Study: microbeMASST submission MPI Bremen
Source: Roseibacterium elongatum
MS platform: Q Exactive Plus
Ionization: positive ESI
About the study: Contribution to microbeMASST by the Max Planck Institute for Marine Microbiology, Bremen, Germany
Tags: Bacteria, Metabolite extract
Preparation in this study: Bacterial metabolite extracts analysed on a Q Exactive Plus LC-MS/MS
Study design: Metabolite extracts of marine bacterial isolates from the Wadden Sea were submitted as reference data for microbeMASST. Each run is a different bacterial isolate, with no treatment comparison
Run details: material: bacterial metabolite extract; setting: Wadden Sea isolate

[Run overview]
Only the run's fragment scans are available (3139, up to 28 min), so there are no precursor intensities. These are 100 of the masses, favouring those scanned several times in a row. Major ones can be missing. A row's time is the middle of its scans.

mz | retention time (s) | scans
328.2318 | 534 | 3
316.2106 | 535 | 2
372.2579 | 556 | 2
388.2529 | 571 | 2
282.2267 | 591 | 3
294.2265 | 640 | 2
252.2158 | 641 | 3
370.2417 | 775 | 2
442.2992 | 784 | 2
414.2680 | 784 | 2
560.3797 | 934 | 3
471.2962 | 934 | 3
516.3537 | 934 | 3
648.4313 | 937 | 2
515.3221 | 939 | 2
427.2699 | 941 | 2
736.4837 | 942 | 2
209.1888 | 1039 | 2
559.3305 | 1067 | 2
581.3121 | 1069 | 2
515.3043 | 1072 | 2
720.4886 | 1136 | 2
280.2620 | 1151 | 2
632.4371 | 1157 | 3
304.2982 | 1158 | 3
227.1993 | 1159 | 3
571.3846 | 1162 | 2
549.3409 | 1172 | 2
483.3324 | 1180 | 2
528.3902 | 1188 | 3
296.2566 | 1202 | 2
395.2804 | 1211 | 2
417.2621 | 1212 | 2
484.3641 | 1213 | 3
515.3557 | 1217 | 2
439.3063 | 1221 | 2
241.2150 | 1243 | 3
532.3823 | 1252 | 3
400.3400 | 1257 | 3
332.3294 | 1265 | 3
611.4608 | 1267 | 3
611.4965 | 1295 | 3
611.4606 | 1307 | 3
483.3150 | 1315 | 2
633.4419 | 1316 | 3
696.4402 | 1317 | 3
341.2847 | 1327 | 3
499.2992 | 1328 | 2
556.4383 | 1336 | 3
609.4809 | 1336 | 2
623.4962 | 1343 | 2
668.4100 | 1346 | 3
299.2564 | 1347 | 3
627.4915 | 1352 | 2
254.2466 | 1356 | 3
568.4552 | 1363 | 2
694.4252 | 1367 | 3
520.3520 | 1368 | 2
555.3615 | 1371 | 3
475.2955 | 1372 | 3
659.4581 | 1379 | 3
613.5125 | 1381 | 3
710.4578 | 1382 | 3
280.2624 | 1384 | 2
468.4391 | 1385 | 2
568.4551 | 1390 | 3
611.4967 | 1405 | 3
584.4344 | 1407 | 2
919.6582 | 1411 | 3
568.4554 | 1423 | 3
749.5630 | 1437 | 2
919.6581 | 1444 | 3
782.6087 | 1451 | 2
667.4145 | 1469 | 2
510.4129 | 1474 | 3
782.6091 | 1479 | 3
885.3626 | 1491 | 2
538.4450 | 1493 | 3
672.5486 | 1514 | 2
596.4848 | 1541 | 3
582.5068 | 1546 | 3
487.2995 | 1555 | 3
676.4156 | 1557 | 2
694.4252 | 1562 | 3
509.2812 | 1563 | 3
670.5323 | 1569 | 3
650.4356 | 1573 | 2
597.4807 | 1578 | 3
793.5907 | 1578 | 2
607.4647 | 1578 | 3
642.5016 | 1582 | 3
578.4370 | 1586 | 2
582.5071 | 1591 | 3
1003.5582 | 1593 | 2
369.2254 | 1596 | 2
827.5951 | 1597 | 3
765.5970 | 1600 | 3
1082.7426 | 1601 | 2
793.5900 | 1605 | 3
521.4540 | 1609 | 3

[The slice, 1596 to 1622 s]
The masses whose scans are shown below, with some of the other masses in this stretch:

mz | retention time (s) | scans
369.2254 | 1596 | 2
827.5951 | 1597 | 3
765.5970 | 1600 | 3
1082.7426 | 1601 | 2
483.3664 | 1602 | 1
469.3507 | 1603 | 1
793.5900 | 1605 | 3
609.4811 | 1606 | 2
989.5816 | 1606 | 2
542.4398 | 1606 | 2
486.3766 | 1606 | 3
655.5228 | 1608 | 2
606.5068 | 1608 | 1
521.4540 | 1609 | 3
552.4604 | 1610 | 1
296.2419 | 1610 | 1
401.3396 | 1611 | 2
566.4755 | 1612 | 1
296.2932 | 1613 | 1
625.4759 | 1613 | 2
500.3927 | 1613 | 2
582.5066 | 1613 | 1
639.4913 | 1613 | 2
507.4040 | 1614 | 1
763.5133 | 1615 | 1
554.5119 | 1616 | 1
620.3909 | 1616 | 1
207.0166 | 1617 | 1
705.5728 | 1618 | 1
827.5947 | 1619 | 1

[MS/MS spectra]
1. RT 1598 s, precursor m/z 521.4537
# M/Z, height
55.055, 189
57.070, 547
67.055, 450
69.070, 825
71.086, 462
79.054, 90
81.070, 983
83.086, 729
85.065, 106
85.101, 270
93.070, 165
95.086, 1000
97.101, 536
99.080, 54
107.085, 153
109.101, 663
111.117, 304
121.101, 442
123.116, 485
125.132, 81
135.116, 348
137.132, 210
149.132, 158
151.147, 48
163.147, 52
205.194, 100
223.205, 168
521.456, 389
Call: Ion formula C33H61O4+; adduct and structure open. Confidence 0.99.
Peak formulas, by exact mass: m/z 55.055 C4H7+ | m/z 57.070 C4H9+ | m/z 67.055 C5H7+ | m/z 69.070 C5H9+ | m/z 71.086 C5H11+ | m/z 79.054 C6H7+ | m/z 81.070 C6H9+ | m/z 83.086 C6H11+ | m/z 85.065 C5H9O+ | m/z 85.101 C6H13+ | m/z 93.070 C7H9+ | m/z 95.086 C7H11+ | m/z 97.101 C7H13+ | m/z 99.080 C6H11O+ | m/z 107.085 C8H11+ | m/z 109.101 C8H13+ | m/z 111.117 C8H15+ | m/z 121.101 C9H13+ | m/z 125.132 C9H17+ | m/z 135.116 C10H15+ | m/z 137.132 C10H17+ | m/z 149.132 C11H17+ | m/z 151.147 C11H19+ | m/z 163.147 C12H19+ | m/z 205.194 C15H25+ | m/z 223.205 C15H27O+ | m/z 521.456 precursor

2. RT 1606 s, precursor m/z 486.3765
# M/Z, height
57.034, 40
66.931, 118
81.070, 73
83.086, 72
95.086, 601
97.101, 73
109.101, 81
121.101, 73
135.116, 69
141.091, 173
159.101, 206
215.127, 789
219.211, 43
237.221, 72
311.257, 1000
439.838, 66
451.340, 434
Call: Ion C27H52NO6+, likely [M+NH4]+ of C27H48O6; structure open. Confidence 0.96.
Peak formulas, by exact mass: m/z 57.034 C3H5O+ | m/z 81.070 C6H9+ | m/z 83.086 C6H11+ | m/z 95.086 C7H11+ | m/z 97.101 C7H13+ | m/z 109.101 C8H13+ | m/z 121.101 C9H13+ | m/z 135.116 C10H15+ | m/z 141.091 C8H13O2+ | m/z 159.101 C8H15O3+ | m/z 215.127 C11H19O4+ | m/z 219.211 C16H27+ | m/z 237.221 C16H29O+ | m/z 311.257 C19H35O3+ | m/z 451.340 C27H47O5+ (loss of H2O + NH3)

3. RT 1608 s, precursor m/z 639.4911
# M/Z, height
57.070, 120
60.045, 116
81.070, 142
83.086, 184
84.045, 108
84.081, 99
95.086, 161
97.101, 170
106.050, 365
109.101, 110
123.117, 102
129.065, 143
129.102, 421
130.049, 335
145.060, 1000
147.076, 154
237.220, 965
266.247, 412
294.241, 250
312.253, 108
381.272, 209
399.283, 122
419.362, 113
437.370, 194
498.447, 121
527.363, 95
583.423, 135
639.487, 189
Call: Ion C36H67N2O7+, likely [M+H]+ of C36H66N2O7; structure open. Confidence 0.94.
Structure candidates for C36H66N2O7 [M+H]+, most likely first: 0.25 CC(C)CCCCCCCC=CCCC(=O)OC(CCCCCCCCCCC(C)C)CC(=O)NCC(=O)NC(CO)C(=O)O | 0.13 CCCCCC=CCCCCCCCC(=O)OC(CCCCCCCC)CCCCCCC(=O)NCC(=O)NC(CO)C(=O)O | 0.03 CCCCCCC=CCCCCCCCC(=O)OC(CCCCCCC)CCCCCCC(=O)NCC(=O)NC(CO)C(=O)O | 0.59 something else
Peak formulas, by exact mass: m/z 57.070 C4H9+ | m/z 60.045 C2H6NO+ | m/z 81.070 C6H9+ | m/z 83.086 C6H11+ | m/z 84.045 C4H6NO+ | m/z 84.081 C5H10N+ | m/z 95.086 C7H11+ | m/z 97.101 C7H13+ | m/z 106.050 C3H8NO3+ | m/z 109.101 C8H13+ | m/z 129.065 C5H9N2O2+ | m/z 129.102 C6H13N2O+ | m/z 130.049 C5H8NO3+ | m/z 145.060 C5H9N2O3+ | m/z 147.076 C5H11N2O3+ | m/z 237.220 C16H29O+ | m/z 266.247 C17H32NO+ | m/z 312.253 C18H34NO3+ | m/z 419.362 C26H47N2O2+ | m/z 639.487 precursor

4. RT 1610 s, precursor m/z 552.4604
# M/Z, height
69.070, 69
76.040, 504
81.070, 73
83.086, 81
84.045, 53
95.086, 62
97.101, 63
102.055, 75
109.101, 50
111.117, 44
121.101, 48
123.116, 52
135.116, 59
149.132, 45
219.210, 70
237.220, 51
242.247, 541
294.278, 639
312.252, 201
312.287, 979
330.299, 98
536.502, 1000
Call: Tentative composition C33H62NO5+.

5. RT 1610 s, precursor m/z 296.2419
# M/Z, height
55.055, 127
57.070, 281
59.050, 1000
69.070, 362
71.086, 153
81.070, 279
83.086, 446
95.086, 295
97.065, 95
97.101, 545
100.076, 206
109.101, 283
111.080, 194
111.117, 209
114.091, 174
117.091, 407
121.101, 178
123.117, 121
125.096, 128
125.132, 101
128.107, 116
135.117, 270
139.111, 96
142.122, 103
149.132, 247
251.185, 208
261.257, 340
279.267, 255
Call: Ion formula C14H34NO5+; adduct and structure open. Confidence 0.96.
Peak formulas, by exact mass: m/z 55.055 C4H7+ | m/z 57.070 C4H9+ | m/z 59.050 C3H7O+ | m/z 69.070 C5H9+ | m/z 71.086 C5H11+ | m/z 81.070 C6H9+ | m/z 83.086 C6H11+ | m/z 95.086 C7H11+ | m/z 97.065 C6H9O+ | m/z 97.101 C7H13+ | m/z 109.101 C8H13+ | m/z 111.080 C7H11O+ | m/z 111.117 C8H15+ | m/z 117.091 C6H13O2+ | m/z 121.101 C9H13+ | m/z 125.096 C8H13O+ | m/z 125.132 C9H17+ | m/z 135.117 C10H15+ | m/z 139.111 C9H15O+ | m/z 149.132 C11H17+ | m/z 251.185 C12H27O5+ (loss of C2H7N)

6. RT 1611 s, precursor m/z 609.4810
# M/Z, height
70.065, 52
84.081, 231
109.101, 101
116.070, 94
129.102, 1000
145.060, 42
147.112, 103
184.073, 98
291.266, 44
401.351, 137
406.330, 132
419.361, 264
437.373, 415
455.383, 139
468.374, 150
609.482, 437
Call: Tentative composition C35H65N2O6+. Confidence 0.77.
Peak formulas, by exact mass: m/z 70.065 C4H8N+ | m/z 84.081 C5H10N+ | m/z 109.101 C8H13+ | m/z 116.070 C5H10NO2+ | m/z 129.102 C6H13N2O+ | m/z 145.060 C5H9N2O3+ | m/z 147.112 C6H15N2O2+ | m/z 401.351 C26H45N2O+ | m/z 406.330 C25H44NO3+ | m/z 419.361 C26H47N2O2+ | m/z 437.373 C26H49N2O3+ | m/z 455.383 C26H51N2O4+ | m/z 609.482 precursor

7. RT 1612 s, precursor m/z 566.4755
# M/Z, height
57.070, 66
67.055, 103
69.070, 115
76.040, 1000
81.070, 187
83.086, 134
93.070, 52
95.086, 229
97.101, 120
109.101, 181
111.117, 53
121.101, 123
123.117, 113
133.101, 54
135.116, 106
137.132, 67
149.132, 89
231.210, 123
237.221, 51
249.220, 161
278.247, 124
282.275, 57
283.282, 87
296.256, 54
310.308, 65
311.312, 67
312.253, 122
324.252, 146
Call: Ion formula C34H64NO5+; adduct and structure open. Confidence 1.00. Likely class: Carboxylic acids and derivatives.
Peak formulas, by exact mass: m/z 57.070 C4H9+ | m/z 67.055 C5H7+ | m/z 69.070 C5H9+ | m/z 76.040 C2H6NO2+ | m/z 81.070 C6H9+ | m/z 83.086 C6H11+ | m/z 93.070 C7H9+ | m/z 95.086 C7H11+ | m/z 97.101 C7H13+ | m/z 109.101 C8H13+ | m/z 111.117 C8H15+ | m/z 121.101 C9H13+ | m/z 133.101 C10H13+ | m/z 135.116 C10H15+ | m/z 137.132 C10H17+ | m/z 149.132 C11H17+ | m/z 231.210 C17H27+ | m/z 237.221 C16H29O+ | m/z 249.220 C17H29O+ | m/z 278.247 C18H32NO+ | m/z 312.253 C18H34NO3+ | m/z 324.252 C19H34NO3+

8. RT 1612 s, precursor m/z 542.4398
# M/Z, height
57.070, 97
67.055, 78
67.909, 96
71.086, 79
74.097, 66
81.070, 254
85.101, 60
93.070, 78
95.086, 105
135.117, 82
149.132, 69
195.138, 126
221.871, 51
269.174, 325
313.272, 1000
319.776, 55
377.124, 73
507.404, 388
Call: Ion formula C31H60NO6+; adduct and structure open. Confidence 1.00. Likely class: Glycerolipids.
Peak formulas, by exact mass: m/z 57.070 C4H9+ | m/z 67.055 C5H7+ | m/z 71.086 C5H11+ | m/z 81.070 C6H9+ | m/z 85.101 C6H13+ | m/z 93.070 C7H9+ | m/z 95.086 C7H11+ | m/z 135.117 C10H15+ | m/z 149.132 C11H17+ | m/z 195.138 C12H19O2+ | m/z 269.174 C15H25O4+ | m/z 507.404 C31H55O5+ (loss of H2O + NH3)

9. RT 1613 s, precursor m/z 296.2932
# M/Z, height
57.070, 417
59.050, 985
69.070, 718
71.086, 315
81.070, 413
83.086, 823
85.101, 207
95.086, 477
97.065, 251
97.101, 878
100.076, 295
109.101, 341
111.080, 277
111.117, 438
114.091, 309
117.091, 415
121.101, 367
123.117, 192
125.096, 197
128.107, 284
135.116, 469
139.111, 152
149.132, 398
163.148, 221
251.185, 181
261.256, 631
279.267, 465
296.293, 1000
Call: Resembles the [M+H]+ spectrum of FA 22:1 amide (m/z 338.3417); the precursor differs by -C3H6. Likely C19H37NO, observed as [M+H]+. Reads as C3H6 fewer (shorter chain). Treat the relationship as a lead only.
Peak formulas, by exact mass: m/z 57.070 C4H9+ | m/z 69.070 C5H9+ | m/z 71.086 C5H11+ | m/z 81.070 C6H9+ | m/z 83.086 C6H11+ | m/z 85.101 C6H13+ | m/z 95.086 C7H11+ | m/z 97.065 C6H9O+ | m/z 97.101 C7H13+ | m/z 100.076 C5H10NO+ | m/z 109.101 C8H13+ | m/z 111.080 C7H11O+ | m/z 111.117 C8H15+ | m/z 114.091 C6H12NO+ | m/z 121.101 C9H13+ | m/z 125.096 C8H13O+ | m/z 128.107 C7H14NO+ | m/z 135.116 C10H15+ | m/z 139.111 C9H15O+ | m/z 149.132 C11H17+ | m/z 261.256 C19H33+ (loss of H2O + NH3) | m/z 279.267 C19H35O+ (loss of NH3) | m/z 296.293 precursor

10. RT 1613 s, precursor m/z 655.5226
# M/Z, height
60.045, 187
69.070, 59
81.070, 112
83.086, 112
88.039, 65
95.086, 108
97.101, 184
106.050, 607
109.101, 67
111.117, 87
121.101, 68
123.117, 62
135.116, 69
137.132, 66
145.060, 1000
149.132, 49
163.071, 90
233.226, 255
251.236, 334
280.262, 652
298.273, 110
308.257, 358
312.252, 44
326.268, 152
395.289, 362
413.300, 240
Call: Ion C37H71N2O7+, likely [M+H]+ of C37H70N2O7; structure open. Confidence 1.00.
Peak formulas, by exact mass: m/z 60.045 C2H6NO+ | m/z 69.070 C5H9+ | m/z 81.070 C6H9+ | m/z 83.086 C6H11+ | m/z 88.039 C3H6NO2+ | m/z 95.086 C7H11+ | m/z 97.101 C7H13+ | m/z 106.050 C3H8NO3+ | m/z 109.101 C8H13+ | m/z 111.117 C8H15+ | m/z 121.101 C9H13+ | m/z 135.116 C10H15+ | m/z 137.132 C10H17+ | m/z 145.060 C5H9N2O3+ | m/z 149.132 C11H17+ | m/z 163.071 C5H11N2O4+ | m/z 233.226 C17H29+ | m/z 251.236 C17H31O+ | m/z 280.262 C18H34NO+ | m/z 298.273 C18H36NO2+ | m/z 308.257 C19H34NO2+ | m/z 312.252 C18H34NO3+ | m/z 326.268 C19H36NO3+ | m/z 395.289 C22H39N2O4+ | m/z 413.300 C22H41N2O5+

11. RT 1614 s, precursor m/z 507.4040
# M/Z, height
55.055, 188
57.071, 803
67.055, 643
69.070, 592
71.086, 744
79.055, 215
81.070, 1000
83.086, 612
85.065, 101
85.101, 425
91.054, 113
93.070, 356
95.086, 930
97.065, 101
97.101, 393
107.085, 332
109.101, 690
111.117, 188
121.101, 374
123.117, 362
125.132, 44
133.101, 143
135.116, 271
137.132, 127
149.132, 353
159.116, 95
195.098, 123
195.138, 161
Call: Tentative composition C31H55O5+.
Peak formulas, by exact mass: m/z 55.055 C4H7+ | m/z 57.071 C4H9+ | m/z 67.055 C5H7+ | m/z 69.070 C5H9+ | m/z 71.086 C5H11+ | m/z 79.055 C6H7+ | m/z 81.070 C6H9+ | m/z 83.086 C6H11+ | m/z 85.065 C5H9O+ | m/z 85.101 C6H13+ | m/z 91.054 C7H7+ | m/z 93.070 C7H9+ | m/z 95.086 C7H11+ | m/z 97.065 C6H9O+ | m/z 97.101 C7H13+ | m/z 107.085 C8H11+ | m/z 109.101 C8H13+ | m/z 111.117 C8H15+ | m/z 121.101 C9H13+ | m/z 125.132 C9H17+ | m/z 133.101 C10H13+ | m/z 135.116 C10H15+ | m/z 137.132 C10H17+ | m/z 149.132 C11H17+ | m/z 159.116 C12H15+ | m/z 195.138 C12H19O2+

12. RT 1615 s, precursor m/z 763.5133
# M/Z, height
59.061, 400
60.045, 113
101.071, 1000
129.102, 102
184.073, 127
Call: Small ions: 129.102 C6H13N2O+, 101.071 C4H9N2O+, 59.061 C2H7N2+. Formula: undetermined. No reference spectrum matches.

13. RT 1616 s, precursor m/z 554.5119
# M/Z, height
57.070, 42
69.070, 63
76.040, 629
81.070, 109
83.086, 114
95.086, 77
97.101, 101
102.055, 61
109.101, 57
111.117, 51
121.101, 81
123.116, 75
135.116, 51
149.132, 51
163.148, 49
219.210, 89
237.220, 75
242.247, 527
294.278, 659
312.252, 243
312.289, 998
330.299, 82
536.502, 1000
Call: Probably Cer 34:1;O3, C34H67NO4, as [M+H]+. Confidence 0.85.
Peak formulas, by exact mass: m/z 57.070 C4H9+ | m/z 69.070 C5H9+ | m/z 76.040 C2H6NO2+ | m/z 81.070 C6H9+ | m/z 83.086 C6H11+ | m/z 95.086 C7H11+ | m/z 97.101 C7H13+ | m/z 102.055 C4H8NO2+ | m/z 109.101 C8H13+ | m/z 111.117 C8H15+ | m/z 121.101 C9H13+ | m/z 135.116 C10H15+ | m/z 149.132 C11H17+ | m/z 163.148 C12H19+ | m/z 219.210 C16H27+ | m/z 242.247 C15H32NO+ | m/z 294.278 C19H36NO+ | m/z 312.252 C18H34NO3+ | m/z 312.289 C19H38NO2+ | m/z 330.299 C19H40NO3+ | m/z 536.502 C34H66NO3+ (loss of H2O)

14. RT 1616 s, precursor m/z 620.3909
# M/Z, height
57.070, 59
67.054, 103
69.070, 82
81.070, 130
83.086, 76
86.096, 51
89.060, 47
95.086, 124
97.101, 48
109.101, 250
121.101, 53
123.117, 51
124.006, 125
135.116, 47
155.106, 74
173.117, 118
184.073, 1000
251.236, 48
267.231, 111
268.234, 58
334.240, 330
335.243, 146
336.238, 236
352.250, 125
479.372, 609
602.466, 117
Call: Tentative composition C31H59NO9P+. Confidence 0.69.
Peak formulas, by exact mass: m/z 57.070 C4H9+ | m/z 67.054 C5H7+ | m/z 69.070 C5H9+ | m/z 81.070 C6H9+ | m/z 83.086 C6H11+ | m/z 86.096 C5H12N+ | m/z 95.086 C7H11+ | m/z 97.101 C7H13+ | m/z 109.101 C8H13+ | m/z 121.101 C9H13+ | m/z 135.116 C10H15+ | m/z 155.106 C9H15O2+ | m/z 173.117 C9H17O3+ | m/z 184.073 C5H15NO4P+ | m/z 267.231 C17H31O2+ | m/z 336.238 C16H34NO6+ | m/z 479.372 C29H51O5+

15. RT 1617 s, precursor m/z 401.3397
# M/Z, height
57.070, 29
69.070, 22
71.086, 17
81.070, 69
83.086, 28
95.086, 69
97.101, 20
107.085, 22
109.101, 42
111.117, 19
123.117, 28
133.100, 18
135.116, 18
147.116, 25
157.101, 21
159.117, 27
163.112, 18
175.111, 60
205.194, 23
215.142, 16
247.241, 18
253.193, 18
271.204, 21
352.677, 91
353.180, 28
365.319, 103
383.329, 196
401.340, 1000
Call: Ion C27H45O2+, likely [M+H]+ of C27H44O2; structure open. Confidence 0.99.
Structure candidates for C27H44O2 [M+H]+, most likely first: 0.33 7-Oxocholesterol, CC(C)CCCC(C)C1CCC2C3C(=O)C=C4CC(O)CCC4(C)C3CCC12C | 0.05 C=C1CC(O)C(O)CC1=CC=C1CCCC2(C)C1CCC2C(C)CCCC(C)C | 0.03 CC(C)CCCC(C)C1CCC2C3C(=O)C=C4CCCC(O)C4(C)C3CCC12C | 0.59 something else
Peak formulas, by exact mass: m/z 57.070 C4H9+ | m/z 69.070 C5H9+ | m/z 71.086 C5H11+ | m/z 81.070 C6H9+ | m/z 83.086 C6H11+ | m/z 95.086 C7H11+ | m/z 97.101 C7H13+ | m/z 107.085 C8H11+ | m/z 109.101 C8H13+ | m/z 111.117 C8H15+ | m/z 133.100 C10H13+ | m/z 135.116 C10H15+ | m/z 147.116 C11H15+ | m/z 157.101 C12H13+ | m/z 159.117 C12H15+ | m/z 163.112 C11H15O+ | m/z 175.111 C12H15O+ | m/z 205.194 C15H25+ | m/z 247.241 C18H31+ | m/z 271.204 C19H27O+ | m/z 365.319 C27H41+ (loss of 2 H2O) | m/z 383.329 C27H43O+ (loss of H2O) | m/z 401.340 precursor

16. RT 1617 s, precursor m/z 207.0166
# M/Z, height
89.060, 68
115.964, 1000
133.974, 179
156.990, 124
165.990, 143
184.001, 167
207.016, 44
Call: Reads as inorganic or metal-containing ion. Confidence 0.80.

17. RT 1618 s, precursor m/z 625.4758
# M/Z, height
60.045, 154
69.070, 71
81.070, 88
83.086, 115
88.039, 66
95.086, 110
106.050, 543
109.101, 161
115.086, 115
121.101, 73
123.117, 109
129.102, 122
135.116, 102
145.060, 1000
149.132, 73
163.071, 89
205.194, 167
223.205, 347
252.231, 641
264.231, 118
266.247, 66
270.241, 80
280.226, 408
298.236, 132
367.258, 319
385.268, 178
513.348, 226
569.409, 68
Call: [M+H]+ of C35H64N2O7; a weak lead is CCCCCC=CCCCCCCCC(=O)OC(CCCCCCC)CCCCCCC(=O)NCC(=O)NC(CO)C(=O)O or something close to it. Confidence 0.52. Likely class: Carboxylic acids and derivatives.
Structure candidates for C35H64N2O7 [M+H]+, most likely first: 0.18 CCCCCC=CCCCCCCCC(=O)OC(CCCCCCC)CCCCCCC(=O)NCC(=O)NC(CO)C(=O)O | 0.09 CC(C)CCCCCCCC=CCCC(=O)OC(CCCCCCCCCC(C)C)CC(=O)NCC(=O)NC(CO)C(=O)O (in silico) | 0.73 something else
Peak formulas, by exact mass: m/z 60.045 C2H6NO+ | m/z 69.070 C5H9+ | m/z 81.070 C6H9+ | m/z 83.086 C6H11+ | m/z 88.039 C3H6NO2+ | m/z 95.086 C7H11+ | m/z 106.050 C3H8NO3+ | m/z 109.101 C8H13+ | m/z 115.086 C5H11N2O+ | m/z 121.101 C9H13+ | m/z 129.102 C6H13N2O+ | m/z 135.116 C10H15+ | m/z 145.060 C5H9N2O3+ | m/z 149.132 C11H17+ | m/z 163.071 C5H11N2O4+ | m/z 205.194 C15H25+ | m/z 223.205 C15H27O+ | m/z 252.231 C16H30NO+ | m/z 264.231 C17H30NO+ | m/z 266.247 C17H32NO+ | m/z 280.226 C17H30NO2+ | m/z 298.236 C17H32NO3+ | m/z 367.258 C20H35N2O4+ | m/z 385.268 C20H37N2O5+

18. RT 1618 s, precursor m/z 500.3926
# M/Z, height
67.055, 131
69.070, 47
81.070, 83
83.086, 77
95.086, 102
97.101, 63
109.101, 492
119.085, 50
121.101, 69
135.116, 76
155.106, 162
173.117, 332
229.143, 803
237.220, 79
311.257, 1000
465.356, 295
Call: Ion C28H54NO6+, likely [M+NH4]+ of C28H50O6; structure open. Confidence 0.97. Likely class: Glycerolipids.
Peak formulas, by exact mass: m/z 67.055 C5H7+ | m/z 69.070 C5H9+ | m/z 81.070 C6H9+ | m/z 83.086 C6H11+ | m/z 95.086 C7H11+ | m/z 97.101 C7H13+ | m/z 109.101 C8H13+ | m/z 119.085 C9H11+ | m/z 121.101 C9H13+ | m/z 135.116 C10H15+ | m/z 155.106 C9H15O2+ | m/z 173.117 C9H17O3+ | m/z 229.143 C12H21O4+ | m/z 237.220 C16H29O+ | m/z 311.257 C19H35O3+ | m/z 465.356 C28H49O5+ (loss of H2O + NH3)

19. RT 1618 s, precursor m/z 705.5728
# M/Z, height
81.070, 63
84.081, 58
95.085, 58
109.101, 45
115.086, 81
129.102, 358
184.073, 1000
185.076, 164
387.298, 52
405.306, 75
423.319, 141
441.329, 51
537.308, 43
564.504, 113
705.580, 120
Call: Small ions: 129.102 C6H13N2O+, 115.086 C5H11N2O+, 95.085 C7H11+, 84.081 C5H10N+, 81.070 C6H9+. Formula: undetermined. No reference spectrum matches.

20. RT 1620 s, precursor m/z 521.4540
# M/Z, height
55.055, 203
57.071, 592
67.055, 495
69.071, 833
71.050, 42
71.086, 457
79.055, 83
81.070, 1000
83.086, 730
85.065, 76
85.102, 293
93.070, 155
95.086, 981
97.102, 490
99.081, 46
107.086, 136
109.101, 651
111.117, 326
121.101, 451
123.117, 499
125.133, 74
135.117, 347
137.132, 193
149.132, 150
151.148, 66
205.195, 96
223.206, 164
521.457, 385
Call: Ion C33H61O4+, likely [M+H-H2O]+ of C33H62O5; structure open. Confidence 0.92.
Peak formulas, by exact mass: m/z 55.055 C4H7+ | m/z 57.071 C4H9+ | m/z 67.055 C5H7+ | m/z 69.071 C5H9+ | m/z 71.050 C4H7O+ | m/z 71.086 C5H11+ | m/z 79.055 C6H7+ | m/z 81.070 C6H9+ | m/z 83.086 C6H11+ | m/z 85.065 C5H9O+ | m/z 85.102 C6H13+ | m/z 93.070 C7H9+ | m/z 95.086 C7H11+ | m/z 97.102 C7H13+ | m/z 99.081 C6H11O+ | m/z 107.086 C8H11+ | m/z 109.101 C8H13+ | m/z 111.117 C8H15+ | m/z 121.101 C9H13+ | m/z 125.133 C9H17+ | m/z 135.117 C10H15+ | m/z 137.132 C10H17+ | m/z 149.132 C11H17+ | m/z 151.148 C11H19+ | m/z 205.195 C15H25+ | m/z 223.206 C15H27O+ | m/z 521.457 precursor

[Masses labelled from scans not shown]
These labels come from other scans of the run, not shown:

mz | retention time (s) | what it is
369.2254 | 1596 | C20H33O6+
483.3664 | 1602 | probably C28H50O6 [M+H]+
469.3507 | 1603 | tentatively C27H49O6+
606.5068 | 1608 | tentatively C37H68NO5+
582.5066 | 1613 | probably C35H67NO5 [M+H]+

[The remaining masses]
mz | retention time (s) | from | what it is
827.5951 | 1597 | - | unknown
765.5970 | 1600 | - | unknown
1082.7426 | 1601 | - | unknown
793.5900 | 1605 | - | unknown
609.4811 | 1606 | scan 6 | tentatively C35H65N2O6+
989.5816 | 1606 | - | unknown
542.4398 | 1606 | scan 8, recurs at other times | C31H60NO6+ (perhaps background, or a peak's tail)
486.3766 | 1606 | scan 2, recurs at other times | probably C27H48O6 [M+NH4]+ (perhaps background, or a peak's tail)
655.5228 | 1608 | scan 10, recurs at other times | probably C37H70N2O7 [M+H]+ (perhaps background, or a peak's tail)
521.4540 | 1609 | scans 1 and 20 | probably C33H62O5 [M+H-H2O]+
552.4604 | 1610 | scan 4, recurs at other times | tentatively C33H62NO5+ (perhaps background, or a peak's tail)
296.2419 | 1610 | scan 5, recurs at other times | C14H34NO5+ (perhaps background, or a peak's tail)
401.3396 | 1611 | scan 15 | probably C27H44O2 [M+H]+
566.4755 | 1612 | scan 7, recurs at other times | C34H64NO5+ (perhaps background, or a peak's tail)
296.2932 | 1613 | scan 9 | probably C19H37NO [M+H]+
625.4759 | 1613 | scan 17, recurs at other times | tentatively CCCCCC=CCCCCCCCC(=O)OC(CCCCCCC)CCCCCCC(=O)NCC(=O)NC(CO)C(=O)O or an isomer, C35H64N2O7 [M+H]+ (perhaps background, or a peak's tail)
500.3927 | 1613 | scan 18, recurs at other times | probably C28H50O6 [M+NH4]+ (perhaps background, or a peak's tail)
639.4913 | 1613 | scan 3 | probably C36H66N2O7 [M+H]+
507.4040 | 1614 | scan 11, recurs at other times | tentatively C31H55O5+ (perhaps background, or a peak's tail)
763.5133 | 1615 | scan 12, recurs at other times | unknown (perhaps background, or a peak's tail)
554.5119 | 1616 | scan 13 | likely Cer 34:1;O3, C34H67NO4 [M+H]+
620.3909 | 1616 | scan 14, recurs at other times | tentatively C31H59NO9P+ (perhaps background, or a peak's tail)
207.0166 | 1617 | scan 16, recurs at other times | probably an inorganic or metal-containing ion (perhaps background, or a peak's tail)
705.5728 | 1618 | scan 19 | unknown
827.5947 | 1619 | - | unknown